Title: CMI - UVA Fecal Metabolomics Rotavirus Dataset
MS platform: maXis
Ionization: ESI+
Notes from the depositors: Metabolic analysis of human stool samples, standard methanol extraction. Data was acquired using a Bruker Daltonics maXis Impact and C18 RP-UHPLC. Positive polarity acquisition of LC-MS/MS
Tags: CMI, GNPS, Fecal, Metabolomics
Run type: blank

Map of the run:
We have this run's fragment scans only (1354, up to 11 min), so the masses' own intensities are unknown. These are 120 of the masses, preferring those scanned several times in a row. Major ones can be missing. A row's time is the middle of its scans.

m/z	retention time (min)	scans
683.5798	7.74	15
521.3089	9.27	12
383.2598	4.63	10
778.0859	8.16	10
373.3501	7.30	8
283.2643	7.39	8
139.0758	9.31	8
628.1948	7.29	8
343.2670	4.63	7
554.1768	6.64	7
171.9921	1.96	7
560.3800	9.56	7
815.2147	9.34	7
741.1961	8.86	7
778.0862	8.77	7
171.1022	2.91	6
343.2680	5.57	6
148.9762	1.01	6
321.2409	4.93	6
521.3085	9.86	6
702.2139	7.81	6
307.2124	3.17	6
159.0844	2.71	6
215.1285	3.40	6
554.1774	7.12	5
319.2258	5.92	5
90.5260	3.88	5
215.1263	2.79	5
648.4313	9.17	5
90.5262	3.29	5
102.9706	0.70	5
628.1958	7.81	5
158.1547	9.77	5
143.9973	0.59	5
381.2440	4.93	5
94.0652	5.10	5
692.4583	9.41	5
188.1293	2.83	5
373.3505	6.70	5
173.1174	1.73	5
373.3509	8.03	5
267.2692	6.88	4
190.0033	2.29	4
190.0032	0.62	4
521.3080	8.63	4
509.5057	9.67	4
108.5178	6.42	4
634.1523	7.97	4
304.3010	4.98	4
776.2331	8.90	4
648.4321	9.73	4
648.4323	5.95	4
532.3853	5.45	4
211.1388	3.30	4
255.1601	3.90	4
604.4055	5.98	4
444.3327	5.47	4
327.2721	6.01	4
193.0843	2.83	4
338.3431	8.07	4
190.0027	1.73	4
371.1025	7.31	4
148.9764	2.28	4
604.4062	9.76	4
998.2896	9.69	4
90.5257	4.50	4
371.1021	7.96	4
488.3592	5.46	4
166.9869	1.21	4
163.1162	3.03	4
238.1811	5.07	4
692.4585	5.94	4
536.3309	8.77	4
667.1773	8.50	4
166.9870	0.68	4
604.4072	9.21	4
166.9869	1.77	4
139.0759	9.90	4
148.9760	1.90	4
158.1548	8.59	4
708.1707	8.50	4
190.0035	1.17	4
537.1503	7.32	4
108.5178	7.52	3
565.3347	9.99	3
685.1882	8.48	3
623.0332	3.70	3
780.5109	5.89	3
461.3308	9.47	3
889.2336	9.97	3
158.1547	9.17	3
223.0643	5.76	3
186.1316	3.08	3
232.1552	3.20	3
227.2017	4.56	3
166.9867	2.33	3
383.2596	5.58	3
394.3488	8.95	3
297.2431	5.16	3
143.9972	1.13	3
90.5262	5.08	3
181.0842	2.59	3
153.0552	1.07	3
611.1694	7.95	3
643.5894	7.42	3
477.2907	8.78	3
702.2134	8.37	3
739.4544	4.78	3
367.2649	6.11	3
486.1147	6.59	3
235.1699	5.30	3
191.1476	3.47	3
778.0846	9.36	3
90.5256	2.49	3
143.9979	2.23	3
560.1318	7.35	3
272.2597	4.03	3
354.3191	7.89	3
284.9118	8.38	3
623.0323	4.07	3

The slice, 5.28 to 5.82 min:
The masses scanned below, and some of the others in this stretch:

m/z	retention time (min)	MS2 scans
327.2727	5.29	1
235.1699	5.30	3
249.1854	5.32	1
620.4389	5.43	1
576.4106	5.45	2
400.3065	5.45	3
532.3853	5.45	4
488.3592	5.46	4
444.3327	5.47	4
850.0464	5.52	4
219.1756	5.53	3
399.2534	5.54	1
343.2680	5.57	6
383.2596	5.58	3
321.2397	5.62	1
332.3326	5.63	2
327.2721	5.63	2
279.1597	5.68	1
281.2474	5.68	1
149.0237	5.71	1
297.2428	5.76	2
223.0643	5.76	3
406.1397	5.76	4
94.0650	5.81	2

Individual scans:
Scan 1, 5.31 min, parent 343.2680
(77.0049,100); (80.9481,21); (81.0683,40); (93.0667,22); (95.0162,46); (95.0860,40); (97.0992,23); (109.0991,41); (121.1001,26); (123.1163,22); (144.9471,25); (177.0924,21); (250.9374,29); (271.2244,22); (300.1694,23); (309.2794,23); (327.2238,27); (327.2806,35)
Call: Neutral losses: H2S to 309.2794. By mass alone: 123.1163 C9H15+, 95.0860 C7H11+.

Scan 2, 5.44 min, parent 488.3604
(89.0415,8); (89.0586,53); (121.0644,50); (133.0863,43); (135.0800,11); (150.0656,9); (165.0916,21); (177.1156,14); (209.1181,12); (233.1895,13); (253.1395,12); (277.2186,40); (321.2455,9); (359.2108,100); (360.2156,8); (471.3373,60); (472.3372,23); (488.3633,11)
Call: Composition C26H50NO7+; not identified further. This scan alone may not settle the call.

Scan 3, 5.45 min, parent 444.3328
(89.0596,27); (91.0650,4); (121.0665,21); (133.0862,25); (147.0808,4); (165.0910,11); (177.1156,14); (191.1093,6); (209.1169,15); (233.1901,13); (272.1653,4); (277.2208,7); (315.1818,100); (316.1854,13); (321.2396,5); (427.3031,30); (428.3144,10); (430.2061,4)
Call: Composition C24H46NO6+; not identified further.
Candidates for C24H42O6 [M+NH4]+, with the chance of each: 7% CCCCCC(C)(C)c1ccc(OCCOCCOCCOCCOCCO)cc1; 5% CCCCC(CCC)OCCOCCOCCOCCOCCOc1ccccc1; 88% none of these
Annotated peaks: m/z 315.1818 C16H27O6+ (C8H19N lost); m/z 233.1901 C16H25O+; m/z 209.1169 C12H17O3+; m/z 177.1156 C11H15NO+•; m/z 165.0910 C10H13O2+; m/z 147.0808 C10H11O+

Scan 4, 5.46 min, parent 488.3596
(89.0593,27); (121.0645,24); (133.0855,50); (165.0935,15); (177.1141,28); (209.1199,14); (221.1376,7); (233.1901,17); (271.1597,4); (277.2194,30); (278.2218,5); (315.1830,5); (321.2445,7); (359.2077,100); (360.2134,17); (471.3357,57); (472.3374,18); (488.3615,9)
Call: [M+NH4]+ of C26H46O7, probably CC(C)(C)CC(C)(C)c1ccc(OCCOCCOCCOCCOCCOCCO)cc1. Likely class: Benzene and substituted derivatives.
Candidates for C26H46O7 [M+NH4]+, with the chance of each: 75% CC(C)(C)CC(C)(C)c1ccc(OCCOCCOCCOCCOCCOCCO)cc1; 25% none of these
Annotated peaks: m/z 488.3615 C26H50NO7+ precursor; m/z 359.2077 C18H31O7+ (C8H19N lost); m/z 233.1901 C16H25O+; m/z 209.1199 C15H15N+•; m/z 121.0645 C8H9O+

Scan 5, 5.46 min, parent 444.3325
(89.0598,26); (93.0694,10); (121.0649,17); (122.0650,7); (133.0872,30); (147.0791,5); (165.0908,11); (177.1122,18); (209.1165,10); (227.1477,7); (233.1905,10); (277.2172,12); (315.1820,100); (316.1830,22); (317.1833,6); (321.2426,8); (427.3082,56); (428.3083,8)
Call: [M+NH4]+ of C24H42O6, probably CC(C)(C)CC(C)(C)c1ccc(OCCOCCOCCOCCOCCO)cc1. Likely class: Benzene and substituted derivatives.
Candidates for C24H42O6 [M+NH4]+, with the chance of each: 72% CC(C)(C)CC(C)(C)c1ccc(OCCOCCOCCOCCOCCO)cc1; 5% CCCCCC(C)(C)c1ccc(OCCOCCOCCOCCOCCO)cc1; 23% none of these
Annotated peaks: m/z 427.3082 C24H43O6+ (NH3 lost); m/z 315.1820 C16H27O6+ (C8H19N lost); m/z 233.1905 C16H25O+; m/z 165.0908 C10H13O2+; m/z 121.0649 C8H9O+; m/z 93.0694 C7H9+

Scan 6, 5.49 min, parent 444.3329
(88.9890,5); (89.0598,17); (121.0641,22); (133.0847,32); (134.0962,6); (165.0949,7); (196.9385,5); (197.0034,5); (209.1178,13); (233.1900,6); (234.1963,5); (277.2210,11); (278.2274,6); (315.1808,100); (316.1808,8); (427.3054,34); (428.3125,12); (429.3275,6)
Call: Ion formula probably C24H46NO6+.
Annotated peaks: m/z 427.3054 C24H43O6+ (NH3 lost); m/z 315.1808 C16H27O6+ (C8H19N lost); m/z 233.1900 C16H25O+; m/z 209.1178 C12H17O3+; m/z 134.0962 C9H12N+

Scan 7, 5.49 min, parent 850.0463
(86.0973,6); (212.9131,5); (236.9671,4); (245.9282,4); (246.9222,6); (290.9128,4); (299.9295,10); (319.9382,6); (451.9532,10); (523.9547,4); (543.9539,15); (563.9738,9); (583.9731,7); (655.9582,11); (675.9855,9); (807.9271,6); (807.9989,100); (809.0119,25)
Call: Neutral losses: C3H6 to 807.9989. By mass alone: 86.0973 C5H12N+.

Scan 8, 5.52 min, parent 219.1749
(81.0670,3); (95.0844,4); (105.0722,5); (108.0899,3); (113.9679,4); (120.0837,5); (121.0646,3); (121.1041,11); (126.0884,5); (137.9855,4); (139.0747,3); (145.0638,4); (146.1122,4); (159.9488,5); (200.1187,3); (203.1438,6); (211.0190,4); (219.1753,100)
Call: Ion formula probably C15H23O+.

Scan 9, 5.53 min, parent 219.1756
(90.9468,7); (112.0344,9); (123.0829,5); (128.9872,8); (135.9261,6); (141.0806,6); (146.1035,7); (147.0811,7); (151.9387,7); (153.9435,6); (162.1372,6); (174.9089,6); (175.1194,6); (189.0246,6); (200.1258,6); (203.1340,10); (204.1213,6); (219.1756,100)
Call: Ion formula probably C15H23O+. This scan alone may not settle the call.

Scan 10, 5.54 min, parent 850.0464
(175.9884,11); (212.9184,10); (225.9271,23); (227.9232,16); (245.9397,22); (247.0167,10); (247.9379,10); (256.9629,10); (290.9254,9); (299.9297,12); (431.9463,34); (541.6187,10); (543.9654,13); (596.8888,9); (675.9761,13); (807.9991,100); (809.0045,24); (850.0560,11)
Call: Neutral losses: C3H6 to 807.9991.

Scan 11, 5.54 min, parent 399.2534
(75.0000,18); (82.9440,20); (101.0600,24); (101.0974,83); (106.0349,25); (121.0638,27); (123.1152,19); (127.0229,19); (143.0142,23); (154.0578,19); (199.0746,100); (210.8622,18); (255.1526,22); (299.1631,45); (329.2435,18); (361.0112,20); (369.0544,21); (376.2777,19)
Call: [M+H]+ of C18H39O7P; best candidate, uncertain: Tri(butoxyethyl)phosphate, CCCCOCCOP(=O)(OCCOCCCC)OCCOCCCC.

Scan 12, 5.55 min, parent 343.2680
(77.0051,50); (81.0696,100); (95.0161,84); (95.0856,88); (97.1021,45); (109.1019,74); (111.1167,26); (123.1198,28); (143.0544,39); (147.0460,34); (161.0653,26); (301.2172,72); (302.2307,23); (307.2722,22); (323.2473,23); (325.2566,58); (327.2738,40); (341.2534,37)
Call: Ion formula probably C20H39O2S+. This scan alone may not settle the call.

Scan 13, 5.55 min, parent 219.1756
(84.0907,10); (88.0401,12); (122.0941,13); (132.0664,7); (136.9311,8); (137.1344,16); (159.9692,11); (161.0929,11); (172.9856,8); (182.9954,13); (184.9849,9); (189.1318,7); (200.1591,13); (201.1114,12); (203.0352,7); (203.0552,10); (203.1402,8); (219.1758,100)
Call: Ion formula probably C15H23O+. This scan alone may not settle the call.

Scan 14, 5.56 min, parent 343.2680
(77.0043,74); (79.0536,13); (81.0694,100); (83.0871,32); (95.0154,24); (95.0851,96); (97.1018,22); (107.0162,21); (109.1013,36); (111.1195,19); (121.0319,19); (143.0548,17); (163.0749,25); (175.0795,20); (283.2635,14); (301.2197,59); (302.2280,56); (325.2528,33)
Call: Neutral losses: C3H6 to 301.2197. By mass alone: 109.1013 C8H13+, 97.1018 C7H13+, 95.0851 C7H11+, 81.0694 C6H9+, 79.0536 C6H7+.

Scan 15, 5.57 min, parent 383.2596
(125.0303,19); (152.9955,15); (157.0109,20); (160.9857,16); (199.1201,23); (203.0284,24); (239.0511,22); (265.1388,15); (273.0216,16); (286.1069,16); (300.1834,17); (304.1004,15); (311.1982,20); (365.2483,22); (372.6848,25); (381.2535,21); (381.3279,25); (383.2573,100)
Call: Ion formula probably C25H35O3+. This scan alone may not settle the call. Some main peaks are unassigned, so the spectrum may be mixed.

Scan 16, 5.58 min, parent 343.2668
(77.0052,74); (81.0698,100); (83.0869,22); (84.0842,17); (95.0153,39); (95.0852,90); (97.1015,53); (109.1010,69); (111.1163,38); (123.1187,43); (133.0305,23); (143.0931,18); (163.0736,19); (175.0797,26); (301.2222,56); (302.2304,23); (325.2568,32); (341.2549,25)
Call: Likely formula C20H38O2S ([M+H]+, ion C20H39O2S+).
Annotated peaks: m/z 325.2568 C20H37OS+ (H2O lost); m/z 175.0797 C8H15O2S+ (C12H24 lost); m/z 111.1163 C8H15+; m/z 109.1010 C8H13+; m/z 97.1015 C7H13+; m/z 95.0852 C7H11+; m/z 81.0698 C6H9+; m/z 77.0052 C2H5OS+

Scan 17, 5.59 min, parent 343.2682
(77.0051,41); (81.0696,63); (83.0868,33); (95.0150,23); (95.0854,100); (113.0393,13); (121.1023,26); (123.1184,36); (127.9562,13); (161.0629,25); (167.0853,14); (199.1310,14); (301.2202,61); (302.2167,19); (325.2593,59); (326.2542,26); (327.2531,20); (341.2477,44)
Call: Ion formula probably C20H39O2S+. This scan alone may not settle the call.

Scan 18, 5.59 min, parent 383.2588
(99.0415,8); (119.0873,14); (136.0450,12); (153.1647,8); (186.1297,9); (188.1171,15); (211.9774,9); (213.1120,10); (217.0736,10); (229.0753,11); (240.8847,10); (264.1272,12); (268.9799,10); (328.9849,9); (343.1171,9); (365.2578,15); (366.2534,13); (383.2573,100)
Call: Ion formula probably C25H35O3+. This scan alone may not settle the call.

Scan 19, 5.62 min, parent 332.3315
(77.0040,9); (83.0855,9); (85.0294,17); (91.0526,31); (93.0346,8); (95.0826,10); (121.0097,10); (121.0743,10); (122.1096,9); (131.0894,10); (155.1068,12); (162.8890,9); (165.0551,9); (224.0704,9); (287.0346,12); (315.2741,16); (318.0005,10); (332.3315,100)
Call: Ion formula probably C23H42N+. Some main peaks are unassigned, so the spectrum may be mixed.

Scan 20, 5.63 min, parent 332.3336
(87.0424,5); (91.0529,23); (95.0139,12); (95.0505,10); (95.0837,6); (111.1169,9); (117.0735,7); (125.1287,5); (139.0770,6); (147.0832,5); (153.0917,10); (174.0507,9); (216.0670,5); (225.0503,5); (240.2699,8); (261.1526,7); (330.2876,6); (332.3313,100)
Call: By mass alone: 111.1169 C8H15+, 95.0139 C5H3O2+.

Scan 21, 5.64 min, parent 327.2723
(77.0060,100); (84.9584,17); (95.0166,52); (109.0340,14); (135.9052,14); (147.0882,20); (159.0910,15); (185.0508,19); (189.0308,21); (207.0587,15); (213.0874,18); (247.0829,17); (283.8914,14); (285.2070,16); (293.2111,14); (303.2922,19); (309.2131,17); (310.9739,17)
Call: Unassigned.

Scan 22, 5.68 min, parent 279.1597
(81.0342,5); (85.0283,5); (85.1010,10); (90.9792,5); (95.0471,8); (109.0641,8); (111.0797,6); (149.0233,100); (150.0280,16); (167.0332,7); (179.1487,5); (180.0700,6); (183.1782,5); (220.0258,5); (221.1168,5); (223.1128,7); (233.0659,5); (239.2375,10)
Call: Likely formula C16H22O4 ([M+H]+, ion C16H23O4+). Likely class: Benzene and substituted derivatives.
Annotated peaks: m/z 221.1168 C13H17O3+ (C3H6O lost); m/z 149.0233 C8H5O3+ (C8H18O lost); m/z 109.0641 C7H9O+ (C9H14O3 lost); m/z 85.1010 C6H13+ (C10H10O4 lost); m/z 85.0283 C4H5O2+ (C12H18O2 lost); m/z 81.0342 C5H5O+ (C11H18O3 lost)

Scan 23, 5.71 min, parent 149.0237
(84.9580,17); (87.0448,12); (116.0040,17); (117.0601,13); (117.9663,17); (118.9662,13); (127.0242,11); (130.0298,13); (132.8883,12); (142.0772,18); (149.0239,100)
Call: Composition C8H5O3+; not identified further. This scan alone may not settle the call.

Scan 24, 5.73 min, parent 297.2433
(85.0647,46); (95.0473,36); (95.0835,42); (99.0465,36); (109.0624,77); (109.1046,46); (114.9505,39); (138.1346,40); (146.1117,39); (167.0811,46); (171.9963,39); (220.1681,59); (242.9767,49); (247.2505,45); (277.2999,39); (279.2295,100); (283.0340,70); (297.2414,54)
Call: Ion formula probably C18H33O3+. Some main peaks are unassigned, so the spectrum may be mixed.

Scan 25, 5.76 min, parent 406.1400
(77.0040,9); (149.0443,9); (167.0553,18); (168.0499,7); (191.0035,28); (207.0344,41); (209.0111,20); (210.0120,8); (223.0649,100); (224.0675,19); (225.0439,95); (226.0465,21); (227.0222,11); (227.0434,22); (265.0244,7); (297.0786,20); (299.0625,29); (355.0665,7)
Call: Likely siloxane background ion.

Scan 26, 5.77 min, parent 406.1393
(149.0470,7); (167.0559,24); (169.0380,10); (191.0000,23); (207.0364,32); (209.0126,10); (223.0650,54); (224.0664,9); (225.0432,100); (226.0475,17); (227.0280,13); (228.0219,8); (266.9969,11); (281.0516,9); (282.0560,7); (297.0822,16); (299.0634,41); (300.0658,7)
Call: Likely siloxane background ion.

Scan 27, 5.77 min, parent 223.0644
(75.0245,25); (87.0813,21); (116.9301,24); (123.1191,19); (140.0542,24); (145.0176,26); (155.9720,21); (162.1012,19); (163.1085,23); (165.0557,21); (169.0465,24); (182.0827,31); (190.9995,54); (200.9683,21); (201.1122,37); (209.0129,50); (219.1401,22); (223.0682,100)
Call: Neutral losses: C6H6 to 145.0176. By mass alone: 87.0813 C5H11O+.

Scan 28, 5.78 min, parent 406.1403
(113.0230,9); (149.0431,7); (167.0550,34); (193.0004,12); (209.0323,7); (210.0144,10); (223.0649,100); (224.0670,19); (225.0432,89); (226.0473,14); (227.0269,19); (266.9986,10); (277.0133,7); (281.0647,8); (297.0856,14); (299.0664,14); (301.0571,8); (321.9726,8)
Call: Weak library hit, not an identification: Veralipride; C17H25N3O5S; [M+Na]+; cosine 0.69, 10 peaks. By mass alone: 113.0230 C5H5O3+.

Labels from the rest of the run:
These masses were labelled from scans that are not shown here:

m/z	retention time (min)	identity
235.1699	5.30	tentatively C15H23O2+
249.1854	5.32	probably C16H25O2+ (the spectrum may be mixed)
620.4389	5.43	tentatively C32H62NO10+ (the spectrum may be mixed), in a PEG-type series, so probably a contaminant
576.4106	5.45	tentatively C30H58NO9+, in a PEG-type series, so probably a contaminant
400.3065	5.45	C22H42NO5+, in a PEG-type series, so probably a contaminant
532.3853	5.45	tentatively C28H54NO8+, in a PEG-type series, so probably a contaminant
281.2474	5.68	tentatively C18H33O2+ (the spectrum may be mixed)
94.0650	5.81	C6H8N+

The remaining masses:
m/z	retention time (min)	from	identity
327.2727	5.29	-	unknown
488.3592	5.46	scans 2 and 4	likely CC(C)(C)CC(C)(C)c1ccc(OCCOCCOCCOCCOCCOCCO)cc1, C26H46O7 [M+NH4]+, usually a lab contaminant
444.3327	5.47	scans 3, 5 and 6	likely CC(C)(C)CC(C)(C)c1ccc(OCCOCCOCCOCCOCCO)cc1, C24H42O6 [M+NH4]+, usually a lab contaminant
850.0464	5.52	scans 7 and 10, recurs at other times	unknown (perhaps background, or a peak's tail)
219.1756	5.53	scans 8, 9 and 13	tentatively C15H23O+
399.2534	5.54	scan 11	tentatively Tri(butoxyethyl)phosphate, C18H39O7P [M+H]+, usually a lab contaminant
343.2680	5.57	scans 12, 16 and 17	probably C20H38O2S [M+H]+
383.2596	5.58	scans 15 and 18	tentatively C25H35O3+ (the spectrum may be mixed)
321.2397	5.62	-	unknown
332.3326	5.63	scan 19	tentatively C23H42N+ (the spectrum may be mixed)
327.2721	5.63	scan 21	unknown
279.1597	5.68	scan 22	probably C16H22O4 [M+H]+
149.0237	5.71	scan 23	probably C8H5O3+
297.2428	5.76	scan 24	tentatively C18H33O3+ (the spectrum may be mixed)
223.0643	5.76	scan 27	unknown
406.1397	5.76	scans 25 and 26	probably a siloxane background ion